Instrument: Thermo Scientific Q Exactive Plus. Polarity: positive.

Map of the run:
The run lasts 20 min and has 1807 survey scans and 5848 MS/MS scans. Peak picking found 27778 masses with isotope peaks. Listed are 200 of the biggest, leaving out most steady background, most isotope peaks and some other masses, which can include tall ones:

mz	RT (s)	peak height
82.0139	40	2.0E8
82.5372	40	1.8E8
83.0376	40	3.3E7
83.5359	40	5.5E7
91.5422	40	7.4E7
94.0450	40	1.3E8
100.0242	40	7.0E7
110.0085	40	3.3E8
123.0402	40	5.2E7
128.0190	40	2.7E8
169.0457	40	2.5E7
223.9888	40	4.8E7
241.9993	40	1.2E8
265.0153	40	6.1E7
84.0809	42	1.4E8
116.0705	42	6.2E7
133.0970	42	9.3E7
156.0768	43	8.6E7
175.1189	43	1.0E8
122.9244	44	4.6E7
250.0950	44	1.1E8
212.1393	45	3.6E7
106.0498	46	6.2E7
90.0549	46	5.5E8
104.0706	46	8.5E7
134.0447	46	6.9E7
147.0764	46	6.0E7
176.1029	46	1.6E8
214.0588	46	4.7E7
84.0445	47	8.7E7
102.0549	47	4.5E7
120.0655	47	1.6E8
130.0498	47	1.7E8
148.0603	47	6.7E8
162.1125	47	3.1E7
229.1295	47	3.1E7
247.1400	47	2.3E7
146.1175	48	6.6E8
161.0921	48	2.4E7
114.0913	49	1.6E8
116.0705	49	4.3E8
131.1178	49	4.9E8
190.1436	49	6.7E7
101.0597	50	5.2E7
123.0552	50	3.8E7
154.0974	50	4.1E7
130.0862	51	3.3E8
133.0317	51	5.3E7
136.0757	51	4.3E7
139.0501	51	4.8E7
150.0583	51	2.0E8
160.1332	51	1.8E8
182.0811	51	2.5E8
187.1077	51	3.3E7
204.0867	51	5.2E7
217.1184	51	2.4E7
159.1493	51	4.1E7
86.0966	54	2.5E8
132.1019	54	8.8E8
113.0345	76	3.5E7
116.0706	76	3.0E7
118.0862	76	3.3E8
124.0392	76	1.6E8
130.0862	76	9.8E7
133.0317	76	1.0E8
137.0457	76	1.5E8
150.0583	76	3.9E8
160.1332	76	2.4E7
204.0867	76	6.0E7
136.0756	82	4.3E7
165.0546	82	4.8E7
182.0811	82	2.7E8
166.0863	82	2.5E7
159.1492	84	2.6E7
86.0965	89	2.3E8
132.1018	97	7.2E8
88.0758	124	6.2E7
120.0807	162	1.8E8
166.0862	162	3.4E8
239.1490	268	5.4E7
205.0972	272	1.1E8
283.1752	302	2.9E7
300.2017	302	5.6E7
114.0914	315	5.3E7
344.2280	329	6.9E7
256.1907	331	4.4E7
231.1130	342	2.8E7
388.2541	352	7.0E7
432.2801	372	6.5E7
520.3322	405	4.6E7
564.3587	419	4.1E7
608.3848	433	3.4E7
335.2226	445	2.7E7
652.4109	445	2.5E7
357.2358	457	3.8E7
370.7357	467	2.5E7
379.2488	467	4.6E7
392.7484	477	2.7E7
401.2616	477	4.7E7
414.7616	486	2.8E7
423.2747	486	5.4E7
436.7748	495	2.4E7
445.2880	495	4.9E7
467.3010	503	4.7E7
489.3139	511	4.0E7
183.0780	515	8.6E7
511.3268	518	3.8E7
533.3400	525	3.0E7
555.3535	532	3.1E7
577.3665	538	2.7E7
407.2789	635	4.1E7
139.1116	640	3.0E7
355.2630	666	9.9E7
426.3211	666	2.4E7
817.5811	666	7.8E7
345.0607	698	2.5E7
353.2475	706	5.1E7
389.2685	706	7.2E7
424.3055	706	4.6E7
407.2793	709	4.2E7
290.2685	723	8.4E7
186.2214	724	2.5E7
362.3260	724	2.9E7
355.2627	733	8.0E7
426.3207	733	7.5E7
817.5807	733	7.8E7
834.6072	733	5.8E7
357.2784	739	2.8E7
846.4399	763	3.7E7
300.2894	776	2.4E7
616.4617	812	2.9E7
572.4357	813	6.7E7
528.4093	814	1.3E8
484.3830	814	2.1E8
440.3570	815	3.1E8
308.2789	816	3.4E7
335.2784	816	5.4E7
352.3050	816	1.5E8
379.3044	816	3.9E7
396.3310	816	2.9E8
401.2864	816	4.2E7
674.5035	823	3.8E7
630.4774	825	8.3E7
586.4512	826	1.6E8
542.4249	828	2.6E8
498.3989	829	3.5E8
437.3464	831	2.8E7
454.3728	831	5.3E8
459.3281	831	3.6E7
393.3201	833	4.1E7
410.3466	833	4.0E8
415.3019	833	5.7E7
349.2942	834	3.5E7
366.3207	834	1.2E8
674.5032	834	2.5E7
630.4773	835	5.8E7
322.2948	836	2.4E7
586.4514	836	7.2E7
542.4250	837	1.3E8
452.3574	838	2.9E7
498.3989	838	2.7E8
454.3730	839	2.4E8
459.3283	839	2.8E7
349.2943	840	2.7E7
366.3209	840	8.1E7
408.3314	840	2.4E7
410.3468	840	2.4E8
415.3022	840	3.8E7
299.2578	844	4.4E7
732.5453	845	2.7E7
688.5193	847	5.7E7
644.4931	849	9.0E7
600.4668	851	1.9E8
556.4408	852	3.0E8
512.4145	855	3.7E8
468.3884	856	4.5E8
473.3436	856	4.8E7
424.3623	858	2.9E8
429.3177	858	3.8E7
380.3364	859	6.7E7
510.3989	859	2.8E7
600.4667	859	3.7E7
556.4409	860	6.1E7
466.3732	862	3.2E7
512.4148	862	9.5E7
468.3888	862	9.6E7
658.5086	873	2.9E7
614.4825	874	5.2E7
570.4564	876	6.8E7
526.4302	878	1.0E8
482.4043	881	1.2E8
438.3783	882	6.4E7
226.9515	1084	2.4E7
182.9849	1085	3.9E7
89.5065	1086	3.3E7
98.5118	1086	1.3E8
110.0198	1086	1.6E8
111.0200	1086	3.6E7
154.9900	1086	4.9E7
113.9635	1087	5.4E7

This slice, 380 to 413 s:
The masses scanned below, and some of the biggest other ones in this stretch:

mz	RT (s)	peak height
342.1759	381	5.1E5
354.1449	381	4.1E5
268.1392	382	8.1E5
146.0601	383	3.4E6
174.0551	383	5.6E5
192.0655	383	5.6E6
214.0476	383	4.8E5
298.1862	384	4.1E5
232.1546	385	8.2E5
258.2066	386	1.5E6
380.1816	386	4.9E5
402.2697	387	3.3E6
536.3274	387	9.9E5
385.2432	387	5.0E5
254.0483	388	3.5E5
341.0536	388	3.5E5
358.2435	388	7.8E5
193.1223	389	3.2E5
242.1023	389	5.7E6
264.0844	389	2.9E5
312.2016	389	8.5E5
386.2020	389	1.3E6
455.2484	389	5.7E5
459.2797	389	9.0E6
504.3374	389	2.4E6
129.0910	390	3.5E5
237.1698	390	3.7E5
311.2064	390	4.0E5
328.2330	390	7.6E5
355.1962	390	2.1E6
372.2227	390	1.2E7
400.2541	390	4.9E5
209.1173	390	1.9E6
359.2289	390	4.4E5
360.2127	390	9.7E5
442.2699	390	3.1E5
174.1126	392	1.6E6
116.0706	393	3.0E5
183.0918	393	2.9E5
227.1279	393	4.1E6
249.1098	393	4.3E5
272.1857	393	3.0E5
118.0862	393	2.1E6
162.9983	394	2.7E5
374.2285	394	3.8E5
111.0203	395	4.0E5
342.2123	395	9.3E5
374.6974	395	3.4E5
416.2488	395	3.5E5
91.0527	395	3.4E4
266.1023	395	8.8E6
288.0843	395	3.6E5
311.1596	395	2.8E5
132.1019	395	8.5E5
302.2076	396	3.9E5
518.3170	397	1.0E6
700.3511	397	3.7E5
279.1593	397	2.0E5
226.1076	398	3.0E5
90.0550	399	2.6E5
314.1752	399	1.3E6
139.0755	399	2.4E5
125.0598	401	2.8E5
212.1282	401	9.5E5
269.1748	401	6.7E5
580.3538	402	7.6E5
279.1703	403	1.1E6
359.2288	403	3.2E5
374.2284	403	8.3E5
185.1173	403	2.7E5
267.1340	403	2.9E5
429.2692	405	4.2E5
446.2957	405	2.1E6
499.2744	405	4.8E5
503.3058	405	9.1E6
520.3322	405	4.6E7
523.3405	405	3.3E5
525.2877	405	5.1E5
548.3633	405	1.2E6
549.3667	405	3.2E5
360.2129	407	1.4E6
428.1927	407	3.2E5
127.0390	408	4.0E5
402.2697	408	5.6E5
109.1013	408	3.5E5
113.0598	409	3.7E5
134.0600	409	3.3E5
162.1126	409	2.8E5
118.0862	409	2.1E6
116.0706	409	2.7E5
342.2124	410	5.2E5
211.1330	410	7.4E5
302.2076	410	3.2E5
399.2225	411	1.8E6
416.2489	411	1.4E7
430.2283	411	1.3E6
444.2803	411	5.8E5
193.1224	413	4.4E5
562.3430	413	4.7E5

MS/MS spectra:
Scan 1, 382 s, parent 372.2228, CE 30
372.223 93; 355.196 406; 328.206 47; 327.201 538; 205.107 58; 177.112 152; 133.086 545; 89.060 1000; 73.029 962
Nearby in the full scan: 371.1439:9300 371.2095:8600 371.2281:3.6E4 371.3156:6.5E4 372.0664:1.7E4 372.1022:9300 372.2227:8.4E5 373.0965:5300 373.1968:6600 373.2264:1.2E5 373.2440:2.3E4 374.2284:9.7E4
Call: C15H34NO9+; most likely C15H30O9 as [M+NH4]+. No structure assigned. Likely class: Carboxylic acids and derivatives.
Candidates for C15H30O9 [M+NH4]+, with the chance of each:
  O=COCCOCCOCCOCCOCCOCCOCCO (in silico): 0.22
  O=C(O)CCOCCOCCOCCOCCOCCOCCO: 0.05
  not listed: 0.73
Fragment ions:
  372.223: precursor
  355.196: C15H31O9+ (loss of NH3)
  327.201: C14H31O8+ (loss of CH3NO)
  177.112: C8H17O4+
  89.060: C4H9O2+
  73.029: C3H5O2+

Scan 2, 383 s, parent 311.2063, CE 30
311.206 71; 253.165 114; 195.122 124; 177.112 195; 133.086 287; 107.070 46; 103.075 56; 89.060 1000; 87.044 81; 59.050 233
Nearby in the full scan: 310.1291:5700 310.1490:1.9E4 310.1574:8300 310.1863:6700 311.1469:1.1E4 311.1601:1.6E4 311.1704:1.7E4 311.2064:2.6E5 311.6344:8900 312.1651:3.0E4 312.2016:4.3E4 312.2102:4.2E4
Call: Ion formula C14H31O7+; adduct and structure open.
Fragment ions:
  311.206: precursor
  253.165: C11H25O6+ (loss of C3H6O)
  195.122: C8H19O5+
  177.112: C8H17O4+
  107.070: C4H11O3+
  103.075: C5H11O2+
  89.060: C4H9O2+
  87.044: C4H7O2+
  59.050: C3H7O+

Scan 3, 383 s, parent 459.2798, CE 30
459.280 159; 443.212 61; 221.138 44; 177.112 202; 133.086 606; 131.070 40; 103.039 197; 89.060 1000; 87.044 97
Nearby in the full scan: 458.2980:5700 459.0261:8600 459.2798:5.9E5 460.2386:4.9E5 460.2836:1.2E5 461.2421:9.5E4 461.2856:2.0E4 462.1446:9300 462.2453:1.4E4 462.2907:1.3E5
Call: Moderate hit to decaethylene glycol, OCCOCCOCCOCCOCCOCCOCCOCCOCCOCCO; C20H42O11 as [M+H]+. The formula is firmer than the structure. (Organooxygen compounds).
Fragment ions:
  459.280: precursor
  221.138: C10H21O5+
  177.112: C8H17O4+
  131.070: C6H11O3+
  89.060: C4H9O2+
  87.044: C4H7O2+

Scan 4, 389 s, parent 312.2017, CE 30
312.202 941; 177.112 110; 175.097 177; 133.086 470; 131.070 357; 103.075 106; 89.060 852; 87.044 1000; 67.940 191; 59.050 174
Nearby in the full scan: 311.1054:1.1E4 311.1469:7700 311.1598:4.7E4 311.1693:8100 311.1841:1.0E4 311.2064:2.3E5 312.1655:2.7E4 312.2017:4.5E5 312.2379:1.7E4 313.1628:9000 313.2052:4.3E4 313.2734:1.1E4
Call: C13H30NO7+; most likely C13H26O7 as [M+NH4]+. No structure assigned.
Candidates for C13H26O7 [M+NH4]+, with the chance of each:
  COCCOCCOCCOCCOCCC(=O)OC: 0.29
  OCCOCCOCCOCCOCCOCC1CO1: 0.04
  COCCOCCOCCOCCOCCOCC=O: 0.04
  not listed: 0.63
Fragment ions:
  312.202: precursor
  177.112: C8H17O4+
  131.070: C6H11O3+
  103.075: C5H11O2+
  89.060: C4H9O2+
  87.044: C4H7O2+
  59.050: C3H7O+

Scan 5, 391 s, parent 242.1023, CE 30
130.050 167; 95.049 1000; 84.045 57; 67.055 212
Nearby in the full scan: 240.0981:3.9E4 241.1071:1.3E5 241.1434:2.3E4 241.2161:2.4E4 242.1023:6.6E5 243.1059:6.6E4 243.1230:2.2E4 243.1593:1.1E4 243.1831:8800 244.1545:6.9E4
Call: [M+H]+ of C11H15NO5; best candidate, uncertain: 2-[[(2E,4E)-hexa-2,4-dienoyl]amino]pentanedioic acid, CC=CC=CC(=O)NC(CCC(=O)O)C(=O)O. Likely class: Carboxylic acids and derivatives.
Candidates for C11H15NO5 [M+H]+, with the chance of each:
  2-[[(2E,4E)-hexa-2,4-dienoyl]amino]pentanedioic acid, CC=CC=CC(=O)NC(CCC(=O)O)C(=O)O: 0.61
  2-(cyclopent-3-ene-1-carbonylamino)pentanedioic acid, O=C(O)CCC(NC(=O)C1CC=CC1)C(=O)O: 0.04
  not listed: 0.35
Fragment ions:
  130.050: C5H8NO3+
  95.049: C6H7O+
  84.045: C4H6NO+
  67.055: C5H7+

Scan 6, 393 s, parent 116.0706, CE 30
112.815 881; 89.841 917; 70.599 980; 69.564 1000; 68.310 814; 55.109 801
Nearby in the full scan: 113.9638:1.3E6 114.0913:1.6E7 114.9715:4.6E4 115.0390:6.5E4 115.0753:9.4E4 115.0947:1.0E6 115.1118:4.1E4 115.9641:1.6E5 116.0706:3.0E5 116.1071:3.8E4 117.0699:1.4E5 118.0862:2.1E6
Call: Best ion formula, uncertain: C5H10NO2+. This scan alone may not settle the call. Much of the strong signal is not assigned to this ion.

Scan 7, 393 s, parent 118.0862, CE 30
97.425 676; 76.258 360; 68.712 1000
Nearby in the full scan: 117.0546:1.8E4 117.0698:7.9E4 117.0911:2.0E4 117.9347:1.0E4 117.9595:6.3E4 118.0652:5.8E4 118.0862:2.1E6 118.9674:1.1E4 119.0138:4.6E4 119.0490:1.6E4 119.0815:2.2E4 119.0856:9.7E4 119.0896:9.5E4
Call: Best ion formula, uncertain: C5H12NO2+. This scan alone may not settle the call. Much of the strong signal is not assigned to this ion.

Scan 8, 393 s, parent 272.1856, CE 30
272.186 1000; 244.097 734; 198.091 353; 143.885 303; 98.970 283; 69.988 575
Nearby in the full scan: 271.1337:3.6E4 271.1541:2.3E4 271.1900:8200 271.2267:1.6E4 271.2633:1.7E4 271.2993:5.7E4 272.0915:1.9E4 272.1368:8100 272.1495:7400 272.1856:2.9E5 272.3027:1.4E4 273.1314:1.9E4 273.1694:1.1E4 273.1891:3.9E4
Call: Best ion formula, uncertain: C14H26NO4+. This scan alone may not settle the call. Much of the strong signal is not assigned to this ion.

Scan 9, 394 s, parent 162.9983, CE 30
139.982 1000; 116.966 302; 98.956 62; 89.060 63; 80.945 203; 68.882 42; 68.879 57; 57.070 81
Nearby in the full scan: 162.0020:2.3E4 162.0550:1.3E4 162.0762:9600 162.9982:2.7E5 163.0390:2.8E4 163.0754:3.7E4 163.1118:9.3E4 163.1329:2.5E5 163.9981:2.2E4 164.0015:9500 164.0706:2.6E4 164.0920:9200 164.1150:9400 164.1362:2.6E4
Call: Likely inorganic or metal-containing ion. The spectrum may be mixed.

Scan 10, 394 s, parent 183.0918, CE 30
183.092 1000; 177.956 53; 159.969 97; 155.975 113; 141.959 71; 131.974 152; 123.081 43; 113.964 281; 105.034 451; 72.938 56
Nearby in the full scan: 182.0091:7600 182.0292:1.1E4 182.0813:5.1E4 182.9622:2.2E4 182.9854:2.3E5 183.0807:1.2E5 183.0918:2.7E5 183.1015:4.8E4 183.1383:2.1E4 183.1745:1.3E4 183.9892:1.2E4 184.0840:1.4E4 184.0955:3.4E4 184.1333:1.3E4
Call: Best ion formula, uncertain: C12H11N2+. The call may need more than this one scan. The spectrum may be mixed.

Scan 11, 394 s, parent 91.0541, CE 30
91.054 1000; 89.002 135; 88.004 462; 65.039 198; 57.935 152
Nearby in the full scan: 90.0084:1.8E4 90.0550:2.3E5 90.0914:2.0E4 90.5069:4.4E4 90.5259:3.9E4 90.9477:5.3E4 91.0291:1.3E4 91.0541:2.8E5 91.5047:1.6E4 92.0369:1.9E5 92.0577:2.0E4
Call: Best ion formula, uncertain: C7H7+. This scan alone may not settle the call.

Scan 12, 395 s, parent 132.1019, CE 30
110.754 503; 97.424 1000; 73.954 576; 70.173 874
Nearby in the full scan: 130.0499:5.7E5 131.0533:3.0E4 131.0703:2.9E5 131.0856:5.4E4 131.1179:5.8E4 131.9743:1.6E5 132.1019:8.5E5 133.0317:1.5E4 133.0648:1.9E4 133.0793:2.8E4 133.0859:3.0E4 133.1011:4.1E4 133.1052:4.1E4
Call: Ion formula C6H14NO2+; adduct and structure open. This scan alone may not settle the call. Much of the strong signal is not assigned to this ion.

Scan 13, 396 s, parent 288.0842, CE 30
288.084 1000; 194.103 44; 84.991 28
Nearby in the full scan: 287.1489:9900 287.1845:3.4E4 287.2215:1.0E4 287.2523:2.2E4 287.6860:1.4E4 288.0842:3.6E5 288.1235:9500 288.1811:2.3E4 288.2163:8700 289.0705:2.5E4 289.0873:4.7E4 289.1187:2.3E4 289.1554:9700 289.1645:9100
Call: Ion formula C13H15NNaO5+; adduct and structure open. This ion alone may not settle the call.

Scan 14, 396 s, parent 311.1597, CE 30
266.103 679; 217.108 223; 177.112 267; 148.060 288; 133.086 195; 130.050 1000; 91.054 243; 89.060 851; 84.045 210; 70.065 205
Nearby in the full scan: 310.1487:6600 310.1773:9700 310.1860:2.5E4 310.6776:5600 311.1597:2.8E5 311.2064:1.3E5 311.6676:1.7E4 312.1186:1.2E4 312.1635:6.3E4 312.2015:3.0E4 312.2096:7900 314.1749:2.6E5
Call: Formula candidates: C15H23N2O5+, score 0.58. Top candidate: [M+H]+ of C15H22N2O5. Assuming C15H23N2O5+: assigned product ions: 266.103 C13H16NO5+, 177.112 C8H17O4+, 148.060 C5H10NO4+, 130.050 C5H8NO3+, 91.054 C7H7+, 89.060 C4H9O2+, 84.045 C4H6NO+, 70.065 C4H8N+. Neutral losses: C2H7N to 266.103.

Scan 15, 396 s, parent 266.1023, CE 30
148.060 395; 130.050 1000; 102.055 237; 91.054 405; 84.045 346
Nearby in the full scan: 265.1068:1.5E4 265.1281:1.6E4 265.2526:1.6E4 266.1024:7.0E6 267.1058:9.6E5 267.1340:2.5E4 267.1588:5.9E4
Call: C13H15NO5, seen as [M+H]+. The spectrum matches N-Phenylacetylglutamic acid, O=C(O)CCC(NC(=O)Cc1ccccc1)C(=O)O (MSI level 2). Regioisomers cannot be ruled out by MS2. Compound class: Organic acids and derivatives > Carboxylic acids and derivatives.
Fragment ions:
  148.060: C5H10NO4+ (*NC(CCC(=O)O)C(=O)O)
  130.050: C5H8NO3+
  102.055: C4H8NO2+
  91.054: C7H7+ benzyl/tropylium
  84.045: C4H6NO+

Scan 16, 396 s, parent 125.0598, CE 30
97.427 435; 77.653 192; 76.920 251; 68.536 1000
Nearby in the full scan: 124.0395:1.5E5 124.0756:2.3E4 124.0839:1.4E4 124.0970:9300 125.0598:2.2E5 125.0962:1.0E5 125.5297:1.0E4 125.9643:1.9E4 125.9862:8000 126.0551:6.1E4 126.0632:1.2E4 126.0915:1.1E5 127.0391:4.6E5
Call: Best ion formula, uncertain: C7H9O2+. This ion alone may not settle the call. Much of the strong signal is not assigned to this ion.

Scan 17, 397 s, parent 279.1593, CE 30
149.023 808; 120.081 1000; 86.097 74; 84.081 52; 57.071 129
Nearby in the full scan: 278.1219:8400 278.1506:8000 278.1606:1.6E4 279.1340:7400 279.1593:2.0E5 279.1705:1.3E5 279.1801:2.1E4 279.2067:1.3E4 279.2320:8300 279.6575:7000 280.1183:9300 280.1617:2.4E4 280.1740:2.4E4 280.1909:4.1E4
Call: Low-mass fragments fit 120.081 C8H10N+, 86.097 C5H12N+, 84.081 C5H10N+, 57.071 C4H9+. Often a marker: 120.081 (phenylalanine immonium); isomers are possible.

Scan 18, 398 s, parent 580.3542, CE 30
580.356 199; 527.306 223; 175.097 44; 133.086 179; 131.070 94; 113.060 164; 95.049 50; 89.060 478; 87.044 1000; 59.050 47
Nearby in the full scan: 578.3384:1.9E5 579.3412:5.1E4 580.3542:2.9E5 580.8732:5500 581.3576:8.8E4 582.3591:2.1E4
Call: Best ion formula, uncertain: C24H54NO14+.
Candidates for C24H50O14 [M+NH4]+, with the chance of each:
  OCCOCCOCCOCCOCCOCCOCCOCCOCCOCCOCCOCCOO: 0.20
  OCCOCCOCCOCCOCCOCCOOCCOCCOCCOCCOCCOCCO: 0.04
  not listed: 0.76
Fragment ions:
  580.356: precursor
  527.306: C24H47O12+ (loss of 2 H2O + NH3)
  175.097: C8H15O4+
  131.070: C6H11O3+
  113.060: C6H9O2+
  95.049: C6H7O+
  89.060: C4H9O2+
  87.044: C4H7O2+
  59.050: C3H7O+

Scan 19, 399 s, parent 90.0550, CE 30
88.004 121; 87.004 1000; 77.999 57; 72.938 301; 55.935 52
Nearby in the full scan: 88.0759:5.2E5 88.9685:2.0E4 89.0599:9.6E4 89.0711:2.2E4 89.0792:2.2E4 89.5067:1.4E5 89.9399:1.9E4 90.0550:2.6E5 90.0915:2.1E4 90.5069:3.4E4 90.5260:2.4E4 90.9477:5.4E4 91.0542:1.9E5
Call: Ion formula C3H8NO2+; adduct and structure open. Much of the strong signal is not assigned to this ion.

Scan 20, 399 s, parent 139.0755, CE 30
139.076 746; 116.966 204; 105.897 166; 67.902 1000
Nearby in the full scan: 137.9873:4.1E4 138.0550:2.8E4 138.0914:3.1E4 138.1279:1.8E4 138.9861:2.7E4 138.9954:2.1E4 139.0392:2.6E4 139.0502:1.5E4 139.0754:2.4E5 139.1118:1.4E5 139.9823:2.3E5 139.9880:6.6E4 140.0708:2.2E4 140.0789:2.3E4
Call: Best ion formula, uncertain: C8H11O2+. Much of the strong signal is not assigned to this ion. The spectrum may be mixed.

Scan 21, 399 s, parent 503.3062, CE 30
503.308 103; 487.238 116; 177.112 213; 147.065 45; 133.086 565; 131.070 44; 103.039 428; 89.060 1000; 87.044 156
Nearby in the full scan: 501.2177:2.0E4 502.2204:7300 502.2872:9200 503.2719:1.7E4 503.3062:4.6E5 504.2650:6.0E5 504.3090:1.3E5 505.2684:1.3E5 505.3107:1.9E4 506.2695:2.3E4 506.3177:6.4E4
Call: Level 3: C22H46O12 | [M+H]+ | undecaethylene glycol or isomer | OCCOCCOCCOCCOCCOCCOCCOCCOCCOCCOCCO.
Fragment ions:
  503.308: precursor
  177.112: C8H17O4+
  131.070: C6H11O3+
  89.060: C4H9O2+
  87.044: C4H7O2+

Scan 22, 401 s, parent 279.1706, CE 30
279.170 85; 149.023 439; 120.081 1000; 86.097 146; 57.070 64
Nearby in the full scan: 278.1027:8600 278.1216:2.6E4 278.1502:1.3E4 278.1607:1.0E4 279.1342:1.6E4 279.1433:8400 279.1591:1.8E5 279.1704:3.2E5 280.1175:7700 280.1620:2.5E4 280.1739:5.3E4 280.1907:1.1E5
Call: C15H23N2O3+; most likely C15H22N2O3 as [M+H]+. No structure assigned. Likely class: Carboxylic acids and derivatives.
Candidates for C15H22N2O3 [M+H]+, with the chance of each:
  H-Leu-Phe-OH, CC(C)CC(N)C(=O)NC(Cc1ccccc1)C(=O)O: 0.12
  H-Phe-Leu-OH, CC(C)CC(NC(=O)C(N)Cc1ccccc1)C(=O)O: 0.06
  H-Ile-Phe, CCC(C)C(N)C(=O)NC(Cc1ccccc1)C(=O)O: 0.05
  Phenylalanylisoleucine, CCC(C)C(NC(=O)C(N)Cc1ccccc1)C(=O)O: 0.03
  not listed: 0.74
Fragment ions:
  279.170: precursor
  149.023: C8H5O3+
  120.081: C8H10N+
  86.097: C5H12N+
  57.070: C4H9+

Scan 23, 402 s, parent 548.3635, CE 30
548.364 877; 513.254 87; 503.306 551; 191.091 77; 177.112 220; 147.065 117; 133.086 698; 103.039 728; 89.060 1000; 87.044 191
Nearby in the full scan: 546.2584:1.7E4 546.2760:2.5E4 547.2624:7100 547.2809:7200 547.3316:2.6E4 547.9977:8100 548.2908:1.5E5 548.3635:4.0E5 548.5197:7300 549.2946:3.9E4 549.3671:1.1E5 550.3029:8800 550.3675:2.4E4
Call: C24H54NO12+; most likely C24H50O12 as [M+NH4]+. No structure assigned. Likely class: Organooxygen compounds.
Fragment ions:
  548.364: precursor
  503.306: C22H47O12+ (loss of C2H7N)
  191.091: C8H15O5+
  177.112: C8H17O4+
  147.065: C6H11O4+
  103.039: C4H7O3+
  89.060: C4H9O2+
  87.044: C4H7O2+

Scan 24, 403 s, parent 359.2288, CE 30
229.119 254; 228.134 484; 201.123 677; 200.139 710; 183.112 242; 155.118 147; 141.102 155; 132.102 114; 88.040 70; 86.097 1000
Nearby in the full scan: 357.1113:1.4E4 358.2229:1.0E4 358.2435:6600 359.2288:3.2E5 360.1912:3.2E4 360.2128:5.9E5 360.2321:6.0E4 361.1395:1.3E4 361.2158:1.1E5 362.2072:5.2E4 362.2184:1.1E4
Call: Tentatively Asn-Leu-Ile, CCC(C)C(NC(=O)C(CC(C)C)NC(=O)C(N)CC(N)=O)C(=O)O or a related isomer (C16H30N4O5, [M+H]+). Likely class: Polypeptides.
Fragment ions:
  229.119: C10H17N2O4+
  228.134: C10H18N3O3+
  201.123: C9H17N2O3+
  200.139: C9H18N3O2+
  183.112: C9H15N2O2+
  155.118: C8H15N2O+
  141.102: C7H13N2O+
  132.102: C6H14NO2+
  88.040: C3H6NO2+
  86.097: C5H12N+

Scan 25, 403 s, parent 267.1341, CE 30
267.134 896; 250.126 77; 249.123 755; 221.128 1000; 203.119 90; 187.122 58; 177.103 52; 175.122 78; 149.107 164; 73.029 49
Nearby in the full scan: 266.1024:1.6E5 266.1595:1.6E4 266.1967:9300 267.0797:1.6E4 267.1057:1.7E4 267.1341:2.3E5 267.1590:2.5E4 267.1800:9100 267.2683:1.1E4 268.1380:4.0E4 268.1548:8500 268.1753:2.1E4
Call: C13H19N2O4+; most likely C13H18N2O4 as [M+H]+. No structure assigned.
Fragment ions:
  267.134: precursor
  249.123: C13H17N2O3+ (loss of H2O)
  221.128: C12H17N2O2+ (loss of CH2O2)
  203.119: C12H15N2O+ (loss of CH2O2 + H2O)
  187.122: C12H15N2+ (loss of CH4O4)
  177.103: C10H13N2O+ (loss of C3H6O3)
  175.122: C11H15N2+ (loss of C2H4O4)
  149.107: C9H13N2+
  73.029: C3H5O2+

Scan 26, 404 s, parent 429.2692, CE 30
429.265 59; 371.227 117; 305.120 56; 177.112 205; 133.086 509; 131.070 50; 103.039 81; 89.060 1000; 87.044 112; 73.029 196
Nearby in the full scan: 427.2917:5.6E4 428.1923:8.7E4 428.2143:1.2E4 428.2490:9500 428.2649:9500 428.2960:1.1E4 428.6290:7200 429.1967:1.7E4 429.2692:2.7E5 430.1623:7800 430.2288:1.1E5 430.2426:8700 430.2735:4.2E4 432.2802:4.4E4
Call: C19H41O10+; most likely C19H40O10 as [M+H]+. No structure assigned. Likely class: Organooxygen compounds.
Candidates for C19H40O10 [M+H]+, with the chance of each:
  CC(O)COCCOCCOCCOCCOCCOCCOCCOCCO: 0.13
  CC(CO)OCCOCCOCCOCCOCCOCCOCCOCCO (in silico): 0.06
  OCCCOCCOCCOCCOCCOCCOCCOCCOCCO (in silico): 0.04
  nonaethylene glycol monomethyl ether, COCCOCCOCCOCCOCCOCCOCCOCCOCCO: 0.04
  not listed: 0.73
Fragment ions:
  429.265: precursor
  371.227: C16H35O9+ (loss of C3H6O)
  177.112: C8H17O4+
  131.070: C6H11O3+
  103.039: C4H7O3+
  89.060: C4H9O2+
  87.044: C4H7O2+
  73.029: C3H5O2+

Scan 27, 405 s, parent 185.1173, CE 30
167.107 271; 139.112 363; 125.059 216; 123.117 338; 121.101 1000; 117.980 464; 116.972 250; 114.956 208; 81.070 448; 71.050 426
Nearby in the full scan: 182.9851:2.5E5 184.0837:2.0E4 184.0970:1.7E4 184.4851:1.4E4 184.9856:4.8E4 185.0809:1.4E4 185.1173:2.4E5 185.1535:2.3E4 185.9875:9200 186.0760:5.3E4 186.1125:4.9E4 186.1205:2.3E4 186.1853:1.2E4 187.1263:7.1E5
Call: C10H17O3+; most likely C10H16O3 as [M+H]+. No structure assigned.
Fragment ions:
  167.107: C10H15O2+ (loss of H2O)
  139.112: C9H15O+ (loss of CH2O2)
  125.059: C7H9O2+ (loss of C3H8O)
  123.117: C9H15+ (loss of CH2O3)
  121.101: C9H13+ (loss of CH2O2 + H2O)
  81.070: C6H9+
  71.050: C4H7O+

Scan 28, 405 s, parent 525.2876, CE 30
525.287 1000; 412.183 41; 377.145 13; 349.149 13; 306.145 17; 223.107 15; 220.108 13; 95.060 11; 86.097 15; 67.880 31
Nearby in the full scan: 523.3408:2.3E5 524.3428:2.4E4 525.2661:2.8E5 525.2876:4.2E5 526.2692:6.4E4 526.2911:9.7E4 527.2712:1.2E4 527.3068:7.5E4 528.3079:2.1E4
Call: Comes out with scan 21, and the two masses fit one molecule, C22H46O12, as [M+H]+ there and [M+Na]+ here. Going by this scan only: Low-mass fragments fit 95.060 C5H7N2+, 86.097 C5H12N+. Often a marker: 86.097 (leucine or isoleucine immonium); isomers are possible.

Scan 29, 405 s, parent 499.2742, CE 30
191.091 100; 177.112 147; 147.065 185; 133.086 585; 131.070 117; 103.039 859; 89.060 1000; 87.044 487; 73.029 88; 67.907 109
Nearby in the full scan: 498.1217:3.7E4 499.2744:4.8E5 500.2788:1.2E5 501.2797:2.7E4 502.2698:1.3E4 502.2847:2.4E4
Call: Ion formula C22H43O12+; adduct and structure open.
Fragment ions:
  191.091: C8H15O5+
  177.112: C8H17O4+
  147.065: C6H11O4+
  131.070: C6H11O3+
  103.039: C4H7O3+
  89.060: C4H9O2+
  87.044: C4H7O2+
  73.029: C3H5O2+

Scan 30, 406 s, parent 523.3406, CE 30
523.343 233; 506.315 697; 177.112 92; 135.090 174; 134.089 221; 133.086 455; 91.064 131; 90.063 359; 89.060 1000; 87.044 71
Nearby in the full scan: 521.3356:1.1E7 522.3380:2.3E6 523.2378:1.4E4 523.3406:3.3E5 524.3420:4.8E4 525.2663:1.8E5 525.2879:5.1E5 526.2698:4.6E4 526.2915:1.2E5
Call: Formula candidates: C25H51N2O7S+, score 0.24. Neutral losses: NH3 to 506.315. Low-mass fragments fit 89.060 C4H9O2+, 87.044 C4H7O2+. Often a marker: 89.060 (polyethylene glycol unit); isomers are possible.

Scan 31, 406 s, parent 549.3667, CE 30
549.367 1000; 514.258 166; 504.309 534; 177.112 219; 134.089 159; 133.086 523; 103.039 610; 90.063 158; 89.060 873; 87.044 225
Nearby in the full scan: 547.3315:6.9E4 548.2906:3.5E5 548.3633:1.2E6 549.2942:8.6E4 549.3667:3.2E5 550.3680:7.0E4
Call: C24H54NO12+; most likely C24H50O12 as [M+NH4]+. No structure assigned. Likely class: Organooxygen compounds. What was isolated is the M+1 isotope of that ion.

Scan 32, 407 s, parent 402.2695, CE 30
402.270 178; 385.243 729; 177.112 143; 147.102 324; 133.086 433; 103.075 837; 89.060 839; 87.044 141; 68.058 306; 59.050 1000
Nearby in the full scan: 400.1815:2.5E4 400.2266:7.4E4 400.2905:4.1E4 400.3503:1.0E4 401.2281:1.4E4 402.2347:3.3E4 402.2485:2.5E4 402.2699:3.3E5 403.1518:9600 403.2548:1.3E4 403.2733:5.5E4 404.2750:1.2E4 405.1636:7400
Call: [M+NH4]+ of C17H36O9; best candidate, uncertain: COCCOCCOCCOCCOCCOCCOCCOCCO. Likely class: Organooxygen compounds.
Candidates for C17H36O9 [M+NH4]+, with the chance of each:
  COCCOCCOCCOCCOCCOCCOCCOCCO: 0.70
  not listed: 0.30
Fragment ions:
  402.270: precursor
  385.243: C17H37O9+ (loss of NH3)
  177.112: C8H17O4+
  147.102: C7H15O3+
  103.075: C5H11O2+
  89.060: C4H9O2+
  87.044: C4H7O2+
  59.050: C3H7O+

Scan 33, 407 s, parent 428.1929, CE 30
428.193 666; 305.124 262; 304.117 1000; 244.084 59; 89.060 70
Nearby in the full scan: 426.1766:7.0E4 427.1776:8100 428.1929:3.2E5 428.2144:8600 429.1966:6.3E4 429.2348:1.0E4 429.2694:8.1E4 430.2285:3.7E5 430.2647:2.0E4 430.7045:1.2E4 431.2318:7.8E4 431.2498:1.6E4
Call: Low-mass fragments fit 89.060 C4H9O2+.

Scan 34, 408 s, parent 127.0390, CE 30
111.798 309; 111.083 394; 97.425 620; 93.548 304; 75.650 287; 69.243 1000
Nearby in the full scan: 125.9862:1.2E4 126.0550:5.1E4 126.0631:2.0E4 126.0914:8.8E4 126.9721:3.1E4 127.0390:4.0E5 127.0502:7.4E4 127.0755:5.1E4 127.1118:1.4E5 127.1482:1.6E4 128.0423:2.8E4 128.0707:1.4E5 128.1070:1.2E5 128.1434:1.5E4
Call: Ion formula C6H7O3+; adduct and structure open. This scan alone may not settle the call. Much of the strong signal is not assigned to this ion.

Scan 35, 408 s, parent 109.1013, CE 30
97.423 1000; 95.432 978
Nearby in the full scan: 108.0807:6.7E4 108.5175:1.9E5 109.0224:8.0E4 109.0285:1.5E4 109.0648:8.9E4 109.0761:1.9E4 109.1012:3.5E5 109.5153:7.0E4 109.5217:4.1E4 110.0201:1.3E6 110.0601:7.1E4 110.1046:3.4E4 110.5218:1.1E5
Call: Best ion formula, uncertain: C8H13+. This scan alone may not settle the call. Much of the strong signal is not assigned to this ion. The spectrum may be mixed.

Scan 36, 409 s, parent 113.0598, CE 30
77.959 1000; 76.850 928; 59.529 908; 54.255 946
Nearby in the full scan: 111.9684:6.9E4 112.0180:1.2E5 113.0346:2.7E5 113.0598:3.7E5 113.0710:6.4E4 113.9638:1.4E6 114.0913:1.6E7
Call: Best ion formula, uncertain: C6H9O2+. This scan alone may not settle the call. Much of the strong signal is not assigned to this ion. The spectrum may be mixed.

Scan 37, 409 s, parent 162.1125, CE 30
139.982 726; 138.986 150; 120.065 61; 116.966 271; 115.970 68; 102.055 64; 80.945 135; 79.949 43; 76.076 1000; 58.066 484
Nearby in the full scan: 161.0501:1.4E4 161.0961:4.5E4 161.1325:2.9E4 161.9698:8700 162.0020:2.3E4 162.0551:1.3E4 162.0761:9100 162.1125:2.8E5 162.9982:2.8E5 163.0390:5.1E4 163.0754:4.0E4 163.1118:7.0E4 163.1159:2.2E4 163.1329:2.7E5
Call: Ion formula C7H16NO3+; adduct and structure open.
Fragment ions:
  120.065: C4H10NO3+ (loss of C3H6)
  102.055: C4H8NO2+ (loss of C3H8O)
  76.076: C3H10NO+ (loss of C4H6O2)
  58.066: C3H8N+

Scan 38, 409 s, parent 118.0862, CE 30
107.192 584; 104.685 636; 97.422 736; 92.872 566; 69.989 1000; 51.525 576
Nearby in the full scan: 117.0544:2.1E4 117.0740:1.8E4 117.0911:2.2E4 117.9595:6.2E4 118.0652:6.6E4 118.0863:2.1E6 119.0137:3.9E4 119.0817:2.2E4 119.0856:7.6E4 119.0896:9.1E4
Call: Best ion formula, uncertain: C5H12NO2+. This scan alone may not settle the call. Much of the strong signal is not assigned to this ion.

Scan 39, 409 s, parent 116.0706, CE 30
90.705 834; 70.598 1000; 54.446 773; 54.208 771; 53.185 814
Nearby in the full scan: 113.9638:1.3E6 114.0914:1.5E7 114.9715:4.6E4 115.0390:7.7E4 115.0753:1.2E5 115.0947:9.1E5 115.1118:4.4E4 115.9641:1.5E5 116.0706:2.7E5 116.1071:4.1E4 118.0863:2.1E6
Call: Best ion formula, uncertain: C5H10NO2+. This scan alone may not settle the call. Much of the strong signal is not assigned to this ion. The spectrum may be mixed.

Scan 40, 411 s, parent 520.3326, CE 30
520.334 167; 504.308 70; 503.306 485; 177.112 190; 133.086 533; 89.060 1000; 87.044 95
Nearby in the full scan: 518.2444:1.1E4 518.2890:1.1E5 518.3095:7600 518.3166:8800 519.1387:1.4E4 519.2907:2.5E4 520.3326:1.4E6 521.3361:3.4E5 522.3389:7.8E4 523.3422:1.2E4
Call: Appears at about the same time as scan 21, and the two masses fit one molecule, C22H46O12, as [M+H]+ there and [M+NH4]+ here. [M+NH4]+, C22H46O12, OCCOCCOCCOCCOCCOCCOCCOCCOCCOCCOCCO, undecaethylene glycol [level 2] Stereochemistry is not determined.
Fragment ions:
  520.334: precursor
  503.306: C22H47O12+ (loss of NH3)
  177.112: C8H17O4+ (*CCOCCOCCOCCO)
  89.060: C4H9O2+ (*CCOCCO)
  87.044: C4H7O2+

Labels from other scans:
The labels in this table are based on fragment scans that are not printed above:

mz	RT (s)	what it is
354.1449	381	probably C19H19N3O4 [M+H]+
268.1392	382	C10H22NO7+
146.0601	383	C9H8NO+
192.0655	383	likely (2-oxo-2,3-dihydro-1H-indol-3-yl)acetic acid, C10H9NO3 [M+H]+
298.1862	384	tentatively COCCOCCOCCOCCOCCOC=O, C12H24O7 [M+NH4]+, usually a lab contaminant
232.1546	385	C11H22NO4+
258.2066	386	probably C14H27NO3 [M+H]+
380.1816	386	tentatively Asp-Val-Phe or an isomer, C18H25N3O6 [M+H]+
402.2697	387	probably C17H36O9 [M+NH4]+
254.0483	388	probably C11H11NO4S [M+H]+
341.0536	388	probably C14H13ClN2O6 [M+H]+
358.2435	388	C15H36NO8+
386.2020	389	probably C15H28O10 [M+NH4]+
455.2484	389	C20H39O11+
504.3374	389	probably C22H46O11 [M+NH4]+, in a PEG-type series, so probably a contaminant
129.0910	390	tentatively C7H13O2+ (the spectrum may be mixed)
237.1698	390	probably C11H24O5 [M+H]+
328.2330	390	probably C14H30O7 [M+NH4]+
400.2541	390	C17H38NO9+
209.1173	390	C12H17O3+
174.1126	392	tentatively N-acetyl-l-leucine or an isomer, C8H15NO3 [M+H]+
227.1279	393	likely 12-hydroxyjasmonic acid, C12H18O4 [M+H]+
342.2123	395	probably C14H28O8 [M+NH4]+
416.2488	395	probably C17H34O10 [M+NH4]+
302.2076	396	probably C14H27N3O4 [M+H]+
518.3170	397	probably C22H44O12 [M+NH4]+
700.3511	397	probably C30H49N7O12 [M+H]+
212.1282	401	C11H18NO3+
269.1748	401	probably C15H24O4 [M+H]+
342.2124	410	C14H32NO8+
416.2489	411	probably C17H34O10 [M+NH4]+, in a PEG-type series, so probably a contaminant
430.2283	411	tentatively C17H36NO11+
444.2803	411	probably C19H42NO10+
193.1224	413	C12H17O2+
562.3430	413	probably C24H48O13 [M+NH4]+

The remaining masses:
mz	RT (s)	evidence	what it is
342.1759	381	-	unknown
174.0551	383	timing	probably [M+H-H2O]+ of the molecule that gives 192.0655 (likely (2-oxo-2,3-dihydro-1H-indol-3-yl)acetic acid)
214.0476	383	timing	probably [M+Na]+ of the molecule that gives 192.0655 (likely (2-oxo-2,3-dihydro-1H-indol-3-yl)acetic acid)
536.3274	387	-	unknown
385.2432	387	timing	probably [M+H]+ of the molecule that gives 402.2697 (C17H36O9)
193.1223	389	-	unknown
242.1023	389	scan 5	tentatively 2-[[(2E,4E)-hexa-2,4-dienoyl]amino]pentanedioic acid, C11H15NO5 [M+H]+
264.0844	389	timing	probably [M+Na]+ of the molecule that gives 242.1023 (C11H15NO5)
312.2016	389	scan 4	probably C13H26O7 [M+NH4]+
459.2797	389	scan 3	tentatively decaethylene glycol or an isomer, C20H42O11 [M+H]+, usually a lab contaminant
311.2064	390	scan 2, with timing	probably [M+H]+ of the molecule that gives 328.2330 (C14H30O7)
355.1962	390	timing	probably [M+H]+ of the molecule that gives 372.2227 (C15H30O9), in a PEG-type series, so probably a contaminant
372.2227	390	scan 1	probably C15H30O9 [M+NH4]+, in a PEG-type series, so probably a contaminant
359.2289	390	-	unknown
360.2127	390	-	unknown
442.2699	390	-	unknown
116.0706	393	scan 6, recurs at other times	tentatively C5H10NO2+ (the spectrum may be mixed) (perhaps background, or a peak's tail)
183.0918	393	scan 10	tentatively C12H11N2+ (the spectrum may be mixed)
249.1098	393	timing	probably [M+Na]+ of the molecule that gives 227.1279 (likely 12-hydroxyjasmonic acid)
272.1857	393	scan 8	tentatively C14H26NO4+ (the spectrum may be mixed)
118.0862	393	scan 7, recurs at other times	tentatively C5H12NO2+ (the spectrum may be mixed) (perhaps background, or a peak's tail)
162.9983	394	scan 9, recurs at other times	probably an inorganic or metal-containing ion (perhaps background, or a peak's tail)
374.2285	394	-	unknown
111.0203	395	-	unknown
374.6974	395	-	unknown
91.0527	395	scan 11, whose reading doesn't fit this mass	unknown
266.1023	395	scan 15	putatively N-Phenylacetylglutamic acid, C13H15NO5 [M+H]+
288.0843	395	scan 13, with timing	probably [M+Na]+ of the molecule that gives 266.1023 (putatively N-Phenylacetylglutamic acid)
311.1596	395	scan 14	unknown
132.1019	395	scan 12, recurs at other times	probably C6H14NO2+ (the spectrum may be mixed) (perhaps background, or a peak's tail)
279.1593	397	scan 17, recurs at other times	unknown (perhaps background, or a peak's tail)
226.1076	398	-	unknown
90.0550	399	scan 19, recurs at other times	probably C3H8NO2+ (the spectrum may be mixed) (perhaps background, or a peak's tail)
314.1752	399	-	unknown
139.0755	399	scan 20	tentatively C8H11O2+ (the spectrum may be mixed)
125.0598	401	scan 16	tentatively C7H9O2+ (the spectrum may be mixed)
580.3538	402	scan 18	tentatively C24H54NO14+
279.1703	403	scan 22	probably C15H22N2O3 [M+H]+
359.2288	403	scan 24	tentatively Asn-Leu-Ile or an isomer, C16H30N4O5 [M+H]+
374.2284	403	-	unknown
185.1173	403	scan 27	probably C10H16O3 [M+H]+
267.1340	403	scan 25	probably C13H18N2O4 [M+H]+
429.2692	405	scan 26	probably C19H40O10 [M+H]+
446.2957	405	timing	probably [M+NH4]+ of the molecule that gives 429.2692 (C19H40O10)
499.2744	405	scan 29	C22H43O12+
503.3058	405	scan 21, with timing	probably [M+H]+ of the molecule that gives 520.3322 (putatively undecaethylene glycol), usually a lab contaminant
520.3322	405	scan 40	putatively undecaethylene glycol, C22H46O12 [M+NH4]+, usually a lab contaminant
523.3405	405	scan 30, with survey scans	probably an isotope peak of 520.3322
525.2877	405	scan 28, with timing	probably [M+Na]+ of the molecule that gives 520.3322 (putatively undecaethylene glycol), usually a lab contaminant
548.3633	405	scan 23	probably C24H50O12 [M+NH4]+
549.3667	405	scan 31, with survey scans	probably an isotope peak of 548.3633
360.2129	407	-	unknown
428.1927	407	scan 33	unknown
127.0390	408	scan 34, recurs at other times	probably C6H7O3+ (the spectrum may be mixed) (perhaps background, or a peak's tail)
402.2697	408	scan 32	tentatively COCCOCCOCCOCCOCCOCCOCCOCCO, C17H36O9 [M+NH4]+, usually a lab contaminant
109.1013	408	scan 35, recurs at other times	tentatively C8H13+ (the spectrum may be mixed) (perhaps background, or a peak's tail)
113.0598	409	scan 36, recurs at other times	tentatively C6H9O2+ (the spectrum may be mixed) (perhaps background, or a peak's tail)
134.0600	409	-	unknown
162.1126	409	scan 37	C7H16NO3+
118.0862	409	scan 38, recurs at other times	tentatively C5H12NO2+ (the spectrum may be mixed) (perhaps background, or a peak's tail)
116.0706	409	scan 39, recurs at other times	tentatively C5H10NO2+ (the spectrum may be mixed) (perhaps background, or a peak's tail)
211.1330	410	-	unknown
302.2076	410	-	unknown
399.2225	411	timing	probably [M+H]+ of the molecule that gives 416.2489 (C17H34O10), in a PEG-type series, so probably a contaminant

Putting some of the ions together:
- At 383 s, 3 masses probably come from one molecule, likely (2-oxo-2,3-dihydro-1H-indol-3-yl)acetic acid (C10H9NO3): 192.0655 [M+H]+, 214.0476 [M+Na]+ and 174.0551 [M+H-H2O]+.
- At 387 s, 2 masses probably come from one molecule, C17H36O9: 402.2697 [M+NH4]+ and 385.2432 [M+H]+.
- At 389 s, 2 masses probably come from one molecule, tentatively 2-[[(2E,4E)-hexa-2,4-dienoyl]amino]pentanedioic acid (C11H15NO5): 242.1023 [M+H]+ and 264.0844 [M+Na]+.
- At 390 s, 2 masses probably come from one molecule, C15H30O9, in a PEG-type series, so probably a contaminant: 372.2227 [M+NH4]+ and 355.1962 [M+H]+.
- At 390 s, 2 masses probably come from one molecule, C14H30O7: 328.2330 [M+NH4]+ and 311.2064 [M+H]+.
- At 393 s, 2 masses probably come from one molecule, likely 12-hydroxyjasmonic acid (C12H18O4): 227.1279 [M+H]+ and 249.1098 [M+Na]+.
- At 395 s, 2 masses probably come from one molecule, putatively N-Phenylacetylglutamic acid (C13H15NO5): 266.1023 [M+H]+ and 288.0843 [M+Na]+.
- At 405 s, 3 masses probably come from one molecule, putatively undecaethylene glycol (C22H46O12), usually a lab contaminant: 520.3322 [M+NH4]+, 503.3058 [M+H]+ and 525.2877 [M+Na]+.
- At 405 s, 2 masses probably come from one molecule, C19H40O10: 429.2692 [M+H]+ and 446.2957 [M+NH4]+.
- At 411 s, 2 masses probably come from one molecule, C17H34O10, in a PEG-type series, so probably a contaminant: 416.2489 [M+NH4]+ and 399.2225 [M+H]+.